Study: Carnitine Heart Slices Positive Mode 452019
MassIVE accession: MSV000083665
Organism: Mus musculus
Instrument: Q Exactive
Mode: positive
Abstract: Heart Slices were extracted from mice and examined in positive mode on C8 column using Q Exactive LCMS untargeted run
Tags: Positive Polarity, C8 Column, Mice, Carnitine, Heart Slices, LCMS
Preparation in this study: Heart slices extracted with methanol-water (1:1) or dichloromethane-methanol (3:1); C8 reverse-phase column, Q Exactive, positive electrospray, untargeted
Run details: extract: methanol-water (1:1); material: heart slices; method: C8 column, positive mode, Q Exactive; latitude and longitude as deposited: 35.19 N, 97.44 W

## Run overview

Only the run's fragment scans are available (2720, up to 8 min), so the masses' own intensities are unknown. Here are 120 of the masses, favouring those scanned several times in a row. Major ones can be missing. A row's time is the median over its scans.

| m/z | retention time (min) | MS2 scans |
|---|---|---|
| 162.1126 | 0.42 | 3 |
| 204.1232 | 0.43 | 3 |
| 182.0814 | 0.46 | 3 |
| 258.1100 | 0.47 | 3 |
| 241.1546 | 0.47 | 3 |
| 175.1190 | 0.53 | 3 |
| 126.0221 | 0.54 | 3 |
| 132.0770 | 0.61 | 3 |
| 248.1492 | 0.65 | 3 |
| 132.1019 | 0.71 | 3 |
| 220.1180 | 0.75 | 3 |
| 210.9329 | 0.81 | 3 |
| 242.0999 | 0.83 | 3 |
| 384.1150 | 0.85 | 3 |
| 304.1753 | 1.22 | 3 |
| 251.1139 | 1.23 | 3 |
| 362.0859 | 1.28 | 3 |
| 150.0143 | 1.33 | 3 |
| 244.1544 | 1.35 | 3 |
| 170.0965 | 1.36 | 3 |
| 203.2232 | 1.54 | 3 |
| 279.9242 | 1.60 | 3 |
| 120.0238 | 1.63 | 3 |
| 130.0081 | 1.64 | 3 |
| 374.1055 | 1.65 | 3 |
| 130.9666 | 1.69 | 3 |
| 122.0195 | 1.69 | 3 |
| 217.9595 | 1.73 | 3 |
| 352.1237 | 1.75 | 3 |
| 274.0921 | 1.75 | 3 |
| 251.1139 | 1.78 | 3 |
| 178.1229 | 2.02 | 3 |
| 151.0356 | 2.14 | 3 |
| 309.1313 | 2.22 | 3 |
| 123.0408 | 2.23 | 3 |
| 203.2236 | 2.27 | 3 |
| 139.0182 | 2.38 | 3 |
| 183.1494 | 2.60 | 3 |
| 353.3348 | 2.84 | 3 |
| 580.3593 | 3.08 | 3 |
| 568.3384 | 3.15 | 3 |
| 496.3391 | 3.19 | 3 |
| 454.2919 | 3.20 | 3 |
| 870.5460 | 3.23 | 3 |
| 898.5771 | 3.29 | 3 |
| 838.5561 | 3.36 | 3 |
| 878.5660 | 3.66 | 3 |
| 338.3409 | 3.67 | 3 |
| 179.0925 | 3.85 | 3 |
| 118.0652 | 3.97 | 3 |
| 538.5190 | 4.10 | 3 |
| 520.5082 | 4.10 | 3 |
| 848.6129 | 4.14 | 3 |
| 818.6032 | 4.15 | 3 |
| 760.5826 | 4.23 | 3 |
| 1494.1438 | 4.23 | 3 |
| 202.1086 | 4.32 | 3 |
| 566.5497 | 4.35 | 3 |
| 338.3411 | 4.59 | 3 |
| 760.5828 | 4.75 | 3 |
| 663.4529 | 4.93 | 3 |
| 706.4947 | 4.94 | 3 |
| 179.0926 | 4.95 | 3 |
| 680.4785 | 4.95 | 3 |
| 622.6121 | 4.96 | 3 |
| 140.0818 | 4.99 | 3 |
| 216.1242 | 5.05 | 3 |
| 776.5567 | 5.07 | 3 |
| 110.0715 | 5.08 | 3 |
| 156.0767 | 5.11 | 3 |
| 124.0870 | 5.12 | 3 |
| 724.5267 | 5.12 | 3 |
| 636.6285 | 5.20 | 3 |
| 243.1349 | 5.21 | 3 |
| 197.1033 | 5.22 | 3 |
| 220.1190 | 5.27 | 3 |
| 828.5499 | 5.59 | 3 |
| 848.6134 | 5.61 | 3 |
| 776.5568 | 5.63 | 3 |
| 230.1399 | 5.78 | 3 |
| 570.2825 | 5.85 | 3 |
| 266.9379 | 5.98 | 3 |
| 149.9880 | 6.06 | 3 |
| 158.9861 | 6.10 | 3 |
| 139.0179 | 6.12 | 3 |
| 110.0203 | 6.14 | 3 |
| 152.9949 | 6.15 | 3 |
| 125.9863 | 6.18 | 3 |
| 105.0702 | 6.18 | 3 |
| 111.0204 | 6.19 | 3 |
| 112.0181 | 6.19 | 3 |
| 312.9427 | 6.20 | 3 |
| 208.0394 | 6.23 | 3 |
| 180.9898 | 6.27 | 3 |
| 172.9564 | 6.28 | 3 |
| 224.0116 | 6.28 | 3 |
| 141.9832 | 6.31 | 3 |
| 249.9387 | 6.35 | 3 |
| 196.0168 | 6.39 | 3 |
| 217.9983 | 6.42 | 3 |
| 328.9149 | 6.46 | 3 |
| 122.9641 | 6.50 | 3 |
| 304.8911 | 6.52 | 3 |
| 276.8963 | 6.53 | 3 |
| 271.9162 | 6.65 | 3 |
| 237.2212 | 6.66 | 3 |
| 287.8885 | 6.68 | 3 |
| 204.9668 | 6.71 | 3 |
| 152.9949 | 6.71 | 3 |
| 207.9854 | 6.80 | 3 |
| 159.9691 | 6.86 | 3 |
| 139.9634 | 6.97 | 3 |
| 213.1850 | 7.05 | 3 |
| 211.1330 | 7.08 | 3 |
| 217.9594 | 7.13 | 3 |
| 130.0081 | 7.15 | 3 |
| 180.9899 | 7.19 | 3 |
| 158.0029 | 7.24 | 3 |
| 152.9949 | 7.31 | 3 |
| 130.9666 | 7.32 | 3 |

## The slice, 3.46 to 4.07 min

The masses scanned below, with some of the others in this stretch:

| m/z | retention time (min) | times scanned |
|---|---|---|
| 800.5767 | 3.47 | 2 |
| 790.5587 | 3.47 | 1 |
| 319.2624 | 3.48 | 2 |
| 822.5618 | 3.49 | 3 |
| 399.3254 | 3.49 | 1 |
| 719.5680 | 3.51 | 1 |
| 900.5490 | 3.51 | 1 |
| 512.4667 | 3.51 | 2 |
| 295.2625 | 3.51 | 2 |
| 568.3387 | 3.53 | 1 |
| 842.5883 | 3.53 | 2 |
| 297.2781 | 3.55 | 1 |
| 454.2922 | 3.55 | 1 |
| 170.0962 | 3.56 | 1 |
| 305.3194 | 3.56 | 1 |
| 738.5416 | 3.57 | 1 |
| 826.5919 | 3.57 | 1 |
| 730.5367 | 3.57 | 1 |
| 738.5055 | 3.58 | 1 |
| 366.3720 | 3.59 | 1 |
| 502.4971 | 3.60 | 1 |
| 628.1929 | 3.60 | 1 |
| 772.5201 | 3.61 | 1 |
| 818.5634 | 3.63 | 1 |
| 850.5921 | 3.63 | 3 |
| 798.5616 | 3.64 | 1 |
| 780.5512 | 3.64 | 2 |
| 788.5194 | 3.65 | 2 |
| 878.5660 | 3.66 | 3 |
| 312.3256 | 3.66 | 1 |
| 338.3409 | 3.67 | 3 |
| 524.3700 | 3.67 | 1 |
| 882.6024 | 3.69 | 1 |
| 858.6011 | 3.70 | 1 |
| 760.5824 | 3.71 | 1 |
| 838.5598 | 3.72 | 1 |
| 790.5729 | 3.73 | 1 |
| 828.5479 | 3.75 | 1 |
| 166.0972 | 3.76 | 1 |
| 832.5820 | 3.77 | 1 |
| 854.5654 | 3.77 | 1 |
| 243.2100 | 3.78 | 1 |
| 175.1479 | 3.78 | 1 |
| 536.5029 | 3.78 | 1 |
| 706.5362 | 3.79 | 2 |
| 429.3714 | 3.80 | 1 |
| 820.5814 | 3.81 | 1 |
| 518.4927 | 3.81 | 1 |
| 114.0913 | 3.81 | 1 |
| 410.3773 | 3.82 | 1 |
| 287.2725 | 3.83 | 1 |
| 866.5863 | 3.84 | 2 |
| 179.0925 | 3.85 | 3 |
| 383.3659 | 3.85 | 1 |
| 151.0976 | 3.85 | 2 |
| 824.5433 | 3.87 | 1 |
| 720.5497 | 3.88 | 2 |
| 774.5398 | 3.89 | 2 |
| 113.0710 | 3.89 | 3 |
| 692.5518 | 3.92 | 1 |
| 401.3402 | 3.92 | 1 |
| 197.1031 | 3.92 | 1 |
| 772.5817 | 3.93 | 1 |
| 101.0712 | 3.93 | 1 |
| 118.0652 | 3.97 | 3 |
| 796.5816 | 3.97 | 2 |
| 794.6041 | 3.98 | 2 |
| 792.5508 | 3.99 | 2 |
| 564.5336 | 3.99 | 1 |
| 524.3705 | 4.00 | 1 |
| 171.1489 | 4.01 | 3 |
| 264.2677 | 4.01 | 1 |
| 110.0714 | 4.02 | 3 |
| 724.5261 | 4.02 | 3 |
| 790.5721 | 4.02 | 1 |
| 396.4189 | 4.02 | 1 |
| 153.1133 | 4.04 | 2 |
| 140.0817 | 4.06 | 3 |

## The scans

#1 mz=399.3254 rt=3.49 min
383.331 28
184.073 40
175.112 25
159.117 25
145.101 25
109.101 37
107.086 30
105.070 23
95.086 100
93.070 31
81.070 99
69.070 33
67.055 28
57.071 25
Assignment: Small ions: 159.117 C12H15+, 145.101 C11H13+, 109.101 C8H13+, 107.086 C8H11+, 105.070 C8H9+, 95.086 C7H11+, 93.070 C7H9+, 81.070 C6H9+, 69.070 C5H9+, 67.055 C5H7+, 57.071 C4H9+. No formula scored well. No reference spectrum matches.

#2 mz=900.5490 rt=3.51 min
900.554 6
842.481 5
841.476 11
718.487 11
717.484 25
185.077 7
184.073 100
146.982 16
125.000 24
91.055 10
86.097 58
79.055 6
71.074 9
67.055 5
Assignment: The ion is C52H80NNaO8P+. Another ion of the same compound would help confirm this. Confidence 0.95.
Fragment ions: m/z 67.055 C5H7+; m/z 79.055 C6H7+; m/z 86.097 C5H12N+; m/z 91.055 C7H7+; m/z 146.982 C2H5NaO4P+; m/z 900.554 C52H80NNaO8P+ (precursor)

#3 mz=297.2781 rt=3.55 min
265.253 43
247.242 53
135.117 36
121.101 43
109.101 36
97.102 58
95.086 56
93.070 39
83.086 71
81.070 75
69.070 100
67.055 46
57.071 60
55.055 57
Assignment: Tentatively the lipid FA 18:1 methyl ester (C19H36O2, [M+H]+). Confidence 0.65.
Fragment ions: m/z 55.055 C4H7+; m/z 57.071 C4H9+; m/z 67.055 C5H7+; m/z 69.070 C5H9+; m/z 81.070 C6H9+; m/z 83.086 C6H11+; m/z 93.070 C7H9+; m/z 95.086 C7H11+; m/z 97.102 C7H13+; m/z 109.101 C8H13+; m/z 121.101 C9H13+; m/z 135.117 C10H15+; m/z 265.253 C18H33O+ (CH4O lost)

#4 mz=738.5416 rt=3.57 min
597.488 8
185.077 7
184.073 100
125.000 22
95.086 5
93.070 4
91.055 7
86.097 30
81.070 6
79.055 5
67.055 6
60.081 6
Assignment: ether phosphatidylcholine; PC O-34:5; C42H76NO7P; [M+H]+. Only the total of carbons and double bonds is known.
Fragment ions: m/z 60.081 C3H10N+; m/z 67.055 C5H7+; m/z 79.055 C6H7+; m/z 81.070 C6H9+; m/z 86.097 C5H12N+; m/z 91.055 C7H7+; m/z 93.070 C7H9+; m/z 95.086 C7H11+; m/z 125.000 C2H6O4P+; m/z 184.073 C5H15NO4P+

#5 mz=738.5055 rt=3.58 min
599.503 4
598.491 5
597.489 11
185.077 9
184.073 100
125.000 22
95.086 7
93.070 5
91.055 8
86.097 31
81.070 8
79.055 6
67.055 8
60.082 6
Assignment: The ion is C41H73NO8P+. Confidence 0.98. Class: Glycerophospholipids.
Fragment ions: m/z 60.082 C3H10N+; m/z 67.055 C5H7+; m/z 79.055 C6H7+; m/z 81.070 C6H9+; m/z 86.097 C5H12N+; m/z 91.055 C7H7+; m/z 93.070 C7H9+; m/z 95.086 C7H11+; m/z 125.000 C2H6O4P+; m/z 184.073 C5H15NO4P+; m/z 597.489 C39H65O4+; m/z 599.503 C39H67O4+

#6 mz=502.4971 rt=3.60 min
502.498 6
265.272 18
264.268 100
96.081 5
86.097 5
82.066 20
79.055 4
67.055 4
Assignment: [M+H-2H2O]+ of Cer 34:1;O2, C34H67NO3. Confidence 0.92.
Fragment ions: m/z 67.055 C5H7+; m/z 79.055 C6H7+; m/z 82.066 C5H8N+; m/z 86.097 C5H12N+; m/z 96.081 C6H10N+; m/z 264.268 C18H34N+; m/z 502.498 C34H64NO+ (precursor)

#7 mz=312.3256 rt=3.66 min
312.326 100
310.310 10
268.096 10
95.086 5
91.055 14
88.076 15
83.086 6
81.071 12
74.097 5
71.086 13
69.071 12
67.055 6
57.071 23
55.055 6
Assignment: Likely formula C20H41NO ([M+H]+, ion C20H42NO+). Confidence 0.74.
Fragment ions: m/z 55.055 C4H7+; m/z 57.071 C4H9+; m/z 67.055 C5H7+; m/z 69.071 C5H9+; m/z 71.086 C5H11+; m/z 74.097 C4H12N+; m/z 81.071 C6H9+; m/z 83.086 C6H11+; m/z 88.076 C4H10NO+; m/z 95.086 C7H11+; m/z 312.326 C20H42NO+ (precursor)
Candidates for C20H41NO [M+H]+, with the chance of each: Icosanamide, CCCCCCCCCCCCCCCCCCCC(N)=O: 13%; none of these: 87%

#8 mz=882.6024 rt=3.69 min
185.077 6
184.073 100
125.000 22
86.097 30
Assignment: PC 44:10, C52H84NO8P, [M+H]+; phosphatidylcholine by its class-specific fragments. Only the total of carbons and double bonds is known.
Fragment ions: m/z 86.097 C5H12N+; m/z 125.000 C2H6O4P+; m/z 184.073 C5H15NO4P+

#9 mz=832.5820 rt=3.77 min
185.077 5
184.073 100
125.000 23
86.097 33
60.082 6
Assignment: Lipid: PC 40:7 (C48H82NO8P, [M+H]+). Only the total of carbons and double bonds is known.
Fragment ions: m/z 60.082 C3H10N+; m/z 86.097 C5H12N+; m/z 125.000 C2H6O4P+; m/z 184.073 C5H15NO4P+

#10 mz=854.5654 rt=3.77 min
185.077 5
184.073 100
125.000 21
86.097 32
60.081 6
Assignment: Appears at about the same time as scan 9, and the two masses fit one molecule, C48H82NO8P, as [M+H]+ there and [M+Na]+ here. Without that clue: [M+H]+ of PC 42:10, C50H80NO8P. Confidence 0.99.
Fragment ions: m/z 60.081 C3H10N+; m/z 86.097 C5H12N+; m/z 125.000 C2H6O4P+; m/z 184.073 C5H15NO4P+

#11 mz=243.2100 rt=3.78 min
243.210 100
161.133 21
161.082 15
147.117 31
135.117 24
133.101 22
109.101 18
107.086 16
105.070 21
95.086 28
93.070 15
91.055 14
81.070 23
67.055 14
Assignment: The ion is C18H27+. Confidence 1.00.
Fragment ions: m/z 67.055 C5H7+; m/z 81.070 C6H9+; m/z 91.055 C7H7+; m/z 93.070 C7H9+; m/z 95.086 C7H11+; m/z 105.070 C8H9+; m/z 107.086 C8H11+; m/z 109.101 C8H13+; m/z 133.101 C10H13+; m/z 135.117 C10H15+; m/z 147.117 C11H15+ (C7H12 lost); m/z 161.133 C12H17+ (C6H10 lost); m/z 243.210 C18H27+ (precursor)

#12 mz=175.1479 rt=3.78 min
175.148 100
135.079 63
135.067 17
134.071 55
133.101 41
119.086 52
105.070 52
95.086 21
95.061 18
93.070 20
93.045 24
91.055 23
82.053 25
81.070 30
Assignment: Ion formula probably C13H19+. May be an in-source fragment.

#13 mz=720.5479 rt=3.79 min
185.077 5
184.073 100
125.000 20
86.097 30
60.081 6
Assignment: The ion is C39H79NO8P+. Confidence 1.00.
Fragment ions: m/z 60.081 C3H10N+; m/z 86.097 C5H12N+; m/z 125.000 C2H6O4P+; m/z 184.073 C5H15NO4P+

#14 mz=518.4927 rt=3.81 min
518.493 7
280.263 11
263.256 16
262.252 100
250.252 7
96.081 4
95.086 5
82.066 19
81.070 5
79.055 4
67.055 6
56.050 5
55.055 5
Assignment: The ion is C34H64NO2+.

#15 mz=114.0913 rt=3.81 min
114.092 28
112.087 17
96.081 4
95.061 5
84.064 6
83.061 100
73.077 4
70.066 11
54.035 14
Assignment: Likely formula C6H11NO ([M+H]+, ion C6H12NO+). Some main peaks are unassigned, so the spectrum may be mixed.

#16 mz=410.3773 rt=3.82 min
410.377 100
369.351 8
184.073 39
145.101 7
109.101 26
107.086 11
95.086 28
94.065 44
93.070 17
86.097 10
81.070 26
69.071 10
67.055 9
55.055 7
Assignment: Small ions: 109.101 C8H13+, 107.086 C8H11+, 95.086 C7H11+, 94.065 C6H8N+, 93.070 C7H9+, 86.097 C5H12N+, 81.070 C6H9+, 69.071 C5H9+, 67.055 C5H7+, 55.055 C4H7+. No formula scored well. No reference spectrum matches.

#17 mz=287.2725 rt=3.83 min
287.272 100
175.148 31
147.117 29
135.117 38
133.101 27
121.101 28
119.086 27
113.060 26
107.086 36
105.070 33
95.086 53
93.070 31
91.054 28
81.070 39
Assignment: The ion is C21H35+. Confidence 0.99.
Fragment ions: m/z 81.070 C6H9+; m/z 91.054 C7H7+; m/z 93.070 C7H9+; m/z 95.086 C7H11+; m/z 105.070 C8H9+; m/z 107.086 C8H11+; m/z 119.086 C9H11+; m/z 121.101 C9H13+; m/z 133.101 C10H13+; m/z 135.117 C10H15+; m/z 147.117 C11H15+; m/z 175.148 C13H19+; m/z 287.272 C21H35+ (precursor)

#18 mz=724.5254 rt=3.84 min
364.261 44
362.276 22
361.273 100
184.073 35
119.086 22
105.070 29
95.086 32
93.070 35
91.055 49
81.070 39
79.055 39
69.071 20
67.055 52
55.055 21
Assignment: The ion is C41H75NO7P+. Confidence 0.99. Class: Glycerophospholipids.
Fragment ions: m/z 55.055 C4H7+; m/z 67.055 C5H7+; m/z 69.071 C5H9+; m/z 79.055 C6H7+; m/z 81.070 C6H9+; m/z 91.055 C7H7+; m/z 93.070 C7H9+; m/z 95.086 C7H11+; m/z 105.070 C8H9+; m/z 119.086 C9H11+; m/z 184.073 C5H15NO4P+; m/z 364.261 C18H39NO4P+

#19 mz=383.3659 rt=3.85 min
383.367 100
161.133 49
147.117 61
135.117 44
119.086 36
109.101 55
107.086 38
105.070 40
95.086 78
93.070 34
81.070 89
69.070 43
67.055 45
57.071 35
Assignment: The ion is C28H47+. Confidence 1.00.
Fragment ions: m/z 57.071 C4H9+; m/z 67.055 C5H7+; m/z 69.070 C5H9+; m/z 81.070 C6H9+; m/z 93.070 C7H9+; m/z 95.086 C7H11+; m/z 105.070 C8H9+; m/z 107.086 C8H11+; m/z 109.101 C8H13+; m/z 119.086 C9H11+; m/z 135.117 C10H15+; m/z 147.117 C11H15+; m/z 161.133 C12H17+; m/z 383.367 C28H47+ (precursor)
Candidates, with the chance of each: Campesterol, CC(C)C(C)CCC(C)C1CCC2C3CC=C4CC(O)CCC4(C)C3CCC12C as [M+H-H2O]+: 26%; 6alpha-hydroxycampestanol, CC(C)C(C)CCC(C)C1CCC2C3CC(O)C4CC(O)CCC4(C)C3CCC12C as [M+H-2H2O]+: 4%; none of these: 70%

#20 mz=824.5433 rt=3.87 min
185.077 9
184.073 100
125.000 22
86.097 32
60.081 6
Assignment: Ion formula probably C45H79NO10P+.
Fragment ions: m/z 60.081 C3H10N+; m/z 86.097 C5H12N+; m/z 125.000 C2H6O4P+; m/z 184.073 C5H15NO4P+

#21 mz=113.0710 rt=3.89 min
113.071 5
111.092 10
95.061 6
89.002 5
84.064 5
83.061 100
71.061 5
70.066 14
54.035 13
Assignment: Likely formula C5H8N2O ([M+H]+, ion C5H9N2O+). Confidence 0.74.
Fragment ions: m/z 54.035 C3H4N+ (C2H5NO lost); m/z 70.066 C4H8N+ (HNCO lost); m/z 71.061 C3H7N2+ (C2H2O lost); m/z 83.061 C4H7N2+ (CH2O lost); m/z 95.061 C5H7N2+ (H2O lost); m/z 113.071 C5H9N2O+ (precursor)
Candidates for C5H8N2O [M+H]+, with the chance of each: 2H-pyrimidin-1-ylmethanol, OCN1C=CC=NC1: 5%; 3-(2-oxoethylamino)propanenitrile, N#CCCNCC=O: 5%; none of these: 90%

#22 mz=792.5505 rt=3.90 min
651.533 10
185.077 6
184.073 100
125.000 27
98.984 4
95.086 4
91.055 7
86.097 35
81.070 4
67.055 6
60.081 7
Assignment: Ion formula probably C45H79NO8P+. Confidence 0.85.
Fragment ions: m/z 60.081 C3H10N+; m/z 67.055 C5H7+; m/z 81.070 C6H9+; m/z 86.097 C5H12N+; m/z 91.055 C7H7+; m/z 95.086 C7H11+; m/z 98.984 H4O4P+; m/z 125.000 C2H6O4P+; m/z 184.073 C5H15NO4P+

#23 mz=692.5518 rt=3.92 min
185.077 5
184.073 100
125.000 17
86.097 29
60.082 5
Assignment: Small ions: 86.097 C5H12N+, 60.082 C3H10N+. No formula scored well. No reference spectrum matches.

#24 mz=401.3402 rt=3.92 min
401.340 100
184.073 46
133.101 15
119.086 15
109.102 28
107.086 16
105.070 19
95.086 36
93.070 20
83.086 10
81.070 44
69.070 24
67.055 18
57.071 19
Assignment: Small ions: 133.101 C10H13+, 119.086 C9H11+, 109.102 C8H13+, 107.086 C8H11+, 105.070 C8H9+, 95.086 C7H11+, 93.070 C7H9+, 83.086 C6H11+, 81.070 C6H9+, 69.070 C5H9+, 67.055 C5H7+, 57.071 C4H9+. No formula scored well. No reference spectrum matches.

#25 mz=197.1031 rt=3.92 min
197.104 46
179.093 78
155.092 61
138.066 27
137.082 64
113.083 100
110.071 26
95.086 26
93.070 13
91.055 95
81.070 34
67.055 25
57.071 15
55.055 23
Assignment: Likely formula C8H12N4O2 ([M+H]+, ion C8H13N4O2+). This scan alone may not settle the call. Confidence 0.84.
Fragment ions: m/z 55.055 C4H7+; m/z 57.071 C4H9+; m/z 67.055 C5H7+; m/z 81.070 C6H9+; m/z 110.071 C5H8N3+ (C3H5NO2 lost); m/z 113.083 C4H9N4+ (C4H4O2 lost); m/z 137.082 C6H9N4+ (C2H4O2 lost); m/z 138.066 C6H8N3O+ (C2H5NO lost); m/z 155.092 C6H11N4O+ (C2H2O lost); m/z 179.093 C8H11N4O+ (H2O lost); m/z 197.104 C8H13N4O2+ (precursor)

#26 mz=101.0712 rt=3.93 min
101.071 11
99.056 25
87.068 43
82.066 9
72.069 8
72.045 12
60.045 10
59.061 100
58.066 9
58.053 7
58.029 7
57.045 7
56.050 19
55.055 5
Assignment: Likely formula C4H8N2O ([M+H]+, ion C4H9N2O+). Confidence 0.82.
Fragment ions: m/z 56.050 C3H6N+ (CH3NO lost); m/z 57.045 C2H5N2+ (C2H4O lost); m/z 58.029 C2H4NO+ (C2H5N lost); m/z 58.066 C3H8N+ (HNCO lost); m/z 59.061 C2H7N2+ (C2H2O lost); m/z 60.045 C2H6NO+ (C2H3N lost); m/z 72.045 C3H6NO+ (CH3N lost); m/z 101.071 C4H9N2O+ (precursor)

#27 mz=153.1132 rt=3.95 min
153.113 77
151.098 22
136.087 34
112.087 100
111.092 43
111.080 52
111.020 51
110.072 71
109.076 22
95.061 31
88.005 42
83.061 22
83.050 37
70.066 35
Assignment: Ion formula probably C7H13N4+. Confidence 0.83.
Fragment ions: m/z 70.066 C4H8N+ (C3H5N3 lost); m/z 83.061 C4H7N2+ (C3H6N2 lost); m/z 95.061 C5H7N2+ (C2H6N2 lost); m/z 109.076 C6H9N2+ (CH4N2 lost); m/z 110.072 C5H8N3+ (C2H5N lost); m/z 111.092 C6H11N2+ (CH2N2 lost); m/z 112.087 C5H10N3+ (C2H3N lost); m/z 136.087 C7H10N3+ (NH3 lost); m/z 153.113 C7H13N4+ (precursor)

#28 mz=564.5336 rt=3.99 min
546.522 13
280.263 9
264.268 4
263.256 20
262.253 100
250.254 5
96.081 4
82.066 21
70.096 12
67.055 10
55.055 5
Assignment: The ion is C36H70NO3+.

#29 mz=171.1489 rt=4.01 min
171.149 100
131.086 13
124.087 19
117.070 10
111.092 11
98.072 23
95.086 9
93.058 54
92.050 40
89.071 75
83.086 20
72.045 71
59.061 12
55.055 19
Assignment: Likely formula C9H18N2O ([M+H]+, ion C9H19N2O+). Confidence 0.86.
Fragment ions: m/z 55.055 C4H7+; m/z 59.061 C2H7N2+; m/z 72.045 C3H6NO+ (C6H13N lost); m/z 83.086 C6H11+ (C3H8N2O lost); m/z 89.071 C3H9N2O+ (C6H10 lost); m/z 92.050 C6H6N+; m/z 93.058 C6H7N+•; m/z 95.086 C7H11+ (C2H8N2O lost); m/z 111.092 C6H11N2+ (C3H8O lost); m/z 171.149 C9H19N2O+ (precursor)
Candidates for C9H18N2O [M+H]+, with the chance of each: 3-Cyclohexyl-1,1-dimethylurea, CN(C)C(=O)NC1CCCCC1: 34%; none of these: 66%

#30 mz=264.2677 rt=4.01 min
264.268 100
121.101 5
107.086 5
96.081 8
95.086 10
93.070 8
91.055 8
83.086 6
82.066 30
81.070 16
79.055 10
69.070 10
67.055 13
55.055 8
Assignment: The ion is C18H34N+. Confidence 0.96.
Fragment ions: m/z 55.055 C4H7+; m/z 67.055 C5H7+; m/z 69.070 C5H9+; m/z 79.055 C6H7+; m/z 81.070 C6H9+; m/z 82.066 C5H8N+; m/z 83.086 C6H11+; m/z 91.055 C7H7+; m/z 93.070 C7H9+; m/z 95.086 C7H11+; m/z 96.081 C6H10N+; m/z 107.086 C8H11+; m/z 121.101 C9H13+; m/z 264.268 C18H34N+ (precursor)

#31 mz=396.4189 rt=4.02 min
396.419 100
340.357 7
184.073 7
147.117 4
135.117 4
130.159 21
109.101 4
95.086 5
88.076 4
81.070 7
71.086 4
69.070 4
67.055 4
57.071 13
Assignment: Neutral losses: C4H8 to 340.357. Tentative formulas, best first: C26H54NO+ 0.79. If right, neutral C26H53NO, [M+H]+. If C26H54NO+: fragments: 135.117 C10H15+, 130.159 C8H20N+, 109.101 C8H13+, 95.086 C7H11+, 88.076 C4H10NO+, 81.070 C6H9+, 71.086 C5H11+, 69.070 C5H9+, 67.055 C5H7+, 57.071 C4H9+. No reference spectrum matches.

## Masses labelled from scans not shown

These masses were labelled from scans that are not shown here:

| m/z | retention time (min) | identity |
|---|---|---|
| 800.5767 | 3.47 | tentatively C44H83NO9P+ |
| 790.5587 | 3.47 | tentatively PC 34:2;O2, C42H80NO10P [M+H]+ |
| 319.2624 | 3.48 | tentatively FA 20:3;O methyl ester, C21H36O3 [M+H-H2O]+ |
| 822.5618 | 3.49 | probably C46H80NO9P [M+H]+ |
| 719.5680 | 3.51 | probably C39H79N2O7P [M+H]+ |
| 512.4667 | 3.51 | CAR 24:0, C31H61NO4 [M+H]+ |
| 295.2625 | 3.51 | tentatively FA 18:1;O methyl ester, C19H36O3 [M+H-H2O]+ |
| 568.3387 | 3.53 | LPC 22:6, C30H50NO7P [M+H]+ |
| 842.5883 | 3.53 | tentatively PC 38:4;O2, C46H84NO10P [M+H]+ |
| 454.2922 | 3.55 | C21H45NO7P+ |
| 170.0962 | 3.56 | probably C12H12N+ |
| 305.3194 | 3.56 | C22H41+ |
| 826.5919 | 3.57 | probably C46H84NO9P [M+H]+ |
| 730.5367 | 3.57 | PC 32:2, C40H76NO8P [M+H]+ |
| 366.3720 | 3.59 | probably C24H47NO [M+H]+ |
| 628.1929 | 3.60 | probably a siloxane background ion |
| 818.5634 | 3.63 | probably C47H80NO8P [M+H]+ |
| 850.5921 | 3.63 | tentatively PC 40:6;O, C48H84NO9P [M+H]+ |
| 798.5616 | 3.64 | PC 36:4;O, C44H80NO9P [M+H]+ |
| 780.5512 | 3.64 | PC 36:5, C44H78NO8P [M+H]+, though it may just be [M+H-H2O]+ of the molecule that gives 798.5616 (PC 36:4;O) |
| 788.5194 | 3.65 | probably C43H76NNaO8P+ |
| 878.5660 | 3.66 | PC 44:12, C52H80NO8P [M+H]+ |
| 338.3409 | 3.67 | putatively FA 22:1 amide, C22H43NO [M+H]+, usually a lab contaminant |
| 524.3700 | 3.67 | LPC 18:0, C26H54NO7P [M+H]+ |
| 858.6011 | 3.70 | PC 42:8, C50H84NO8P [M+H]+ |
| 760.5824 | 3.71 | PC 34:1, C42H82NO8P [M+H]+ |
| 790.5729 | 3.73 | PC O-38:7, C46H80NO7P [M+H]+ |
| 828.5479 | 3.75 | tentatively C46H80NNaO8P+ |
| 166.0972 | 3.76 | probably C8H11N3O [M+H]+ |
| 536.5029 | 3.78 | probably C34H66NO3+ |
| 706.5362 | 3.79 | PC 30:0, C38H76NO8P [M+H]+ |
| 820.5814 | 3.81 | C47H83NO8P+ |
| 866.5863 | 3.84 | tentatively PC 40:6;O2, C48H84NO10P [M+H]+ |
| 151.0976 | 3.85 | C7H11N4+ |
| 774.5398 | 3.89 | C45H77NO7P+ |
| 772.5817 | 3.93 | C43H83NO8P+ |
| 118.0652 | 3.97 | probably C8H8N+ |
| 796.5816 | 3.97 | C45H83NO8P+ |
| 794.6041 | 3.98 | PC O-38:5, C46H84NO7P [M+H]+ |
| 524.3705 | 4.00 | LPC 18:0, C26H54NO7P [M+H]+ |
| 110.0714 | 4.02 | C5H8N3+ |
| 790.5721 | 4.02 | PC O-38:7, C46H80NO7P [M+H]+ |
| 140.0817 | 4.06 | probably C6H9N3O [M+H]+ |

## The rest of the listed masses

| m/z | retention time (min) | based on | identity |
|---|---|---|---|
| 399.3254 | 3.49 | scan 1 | unknown |
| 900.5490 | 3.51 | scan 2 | probably C52H80NNaO8P+ |
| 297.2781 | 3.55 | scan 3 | tentatively FA 18:1 methyl ester, C19H36O2 [M+H]+ |
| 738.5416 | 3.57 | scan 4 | PC O-34:5, C42H76NO7P [M+H]+ |
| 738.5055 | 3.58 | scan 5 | C41H73NO8P+ |
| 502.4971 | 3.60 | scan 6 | Cer 34:1;O2, C34H67NO3 [M+H-2H2O]+ |
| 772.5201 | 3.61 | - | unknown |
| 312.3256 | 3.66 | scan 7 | probably C20H41NO [M+H]+ |
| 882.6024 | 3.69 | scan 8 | PC 44:10, C52H84NO8P [M+H]+ |
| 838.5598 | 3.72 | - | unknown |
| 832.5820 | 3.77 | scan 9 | PC 40:7, C48H82NO8P [M+H]+ |
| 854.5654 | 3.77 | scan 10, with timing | PC 42:10, C50H80NO8P [M+H]+, though it may just be [M+Na]+ of the molecule that gives 832.5820 (PC 40:7) |
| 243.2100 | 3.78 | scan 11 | C18H27+ |
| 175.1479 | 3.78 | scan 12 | tentatively C13H19+ |
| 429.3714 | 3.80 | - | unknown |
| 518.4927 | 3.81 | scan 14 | probably C34H64NO2+ |
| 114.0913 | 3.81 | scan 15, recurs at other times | probably C6H11NO [M+H]+ (the spectrum may be mixed) (perhaps background, or a peak's tail) |
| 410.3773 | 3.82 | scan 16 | unknown |
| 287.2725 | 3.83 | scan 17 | C21H35+ |
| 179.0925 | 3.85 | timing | probably [M+H-H2O]+ of the molecule that gives 197.1031 (C8H12N4O2) |
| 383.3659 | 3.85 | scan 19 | C28H47+ |
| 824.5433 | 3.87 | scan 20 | tentatively C45H79NO10P+ |
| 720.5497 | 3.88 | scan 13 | C39H79NO8P+ |
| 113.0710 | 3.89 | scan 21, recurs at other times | probably C5H8N2O [M+H]+ (perhaps background, or a peak's tail) |
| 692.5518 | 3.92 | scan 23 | unknown |
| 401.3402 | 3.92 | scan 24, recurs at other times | unknown (perhaps background, or a peak's tail) |
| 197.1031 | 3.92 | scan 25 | probably C8H12N4O2 [M+H]+ |
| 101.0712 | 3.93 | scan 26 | probably C4H8N2O [M+H]+ |
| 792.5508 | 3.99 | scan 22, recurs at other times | tentatively C45H79NO8P+ (perhaps background, or a peak's tail) |
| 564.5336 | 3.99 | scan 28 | probably C36H70NO3+ |
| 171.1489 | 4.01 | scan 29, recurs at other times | probably C9H18N2O [M+H]+ (perhaps background, or a peak's tail) |
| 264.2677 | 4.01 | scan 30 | C18H34N+ |
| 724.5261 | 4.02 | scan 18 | C41H75NO7P+ |
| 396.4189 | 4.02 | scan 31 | unknown |
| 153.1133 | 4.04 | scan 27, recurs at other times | tentatively C7H13N4+ (perhaps background, or a peak's tail) |

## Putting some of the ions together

- At 3.92 min, 2 masses probably come from one molecule, C8H12N4O2: 197.1031 [M+H]+ and 179.0925 [M+H-H2O]+.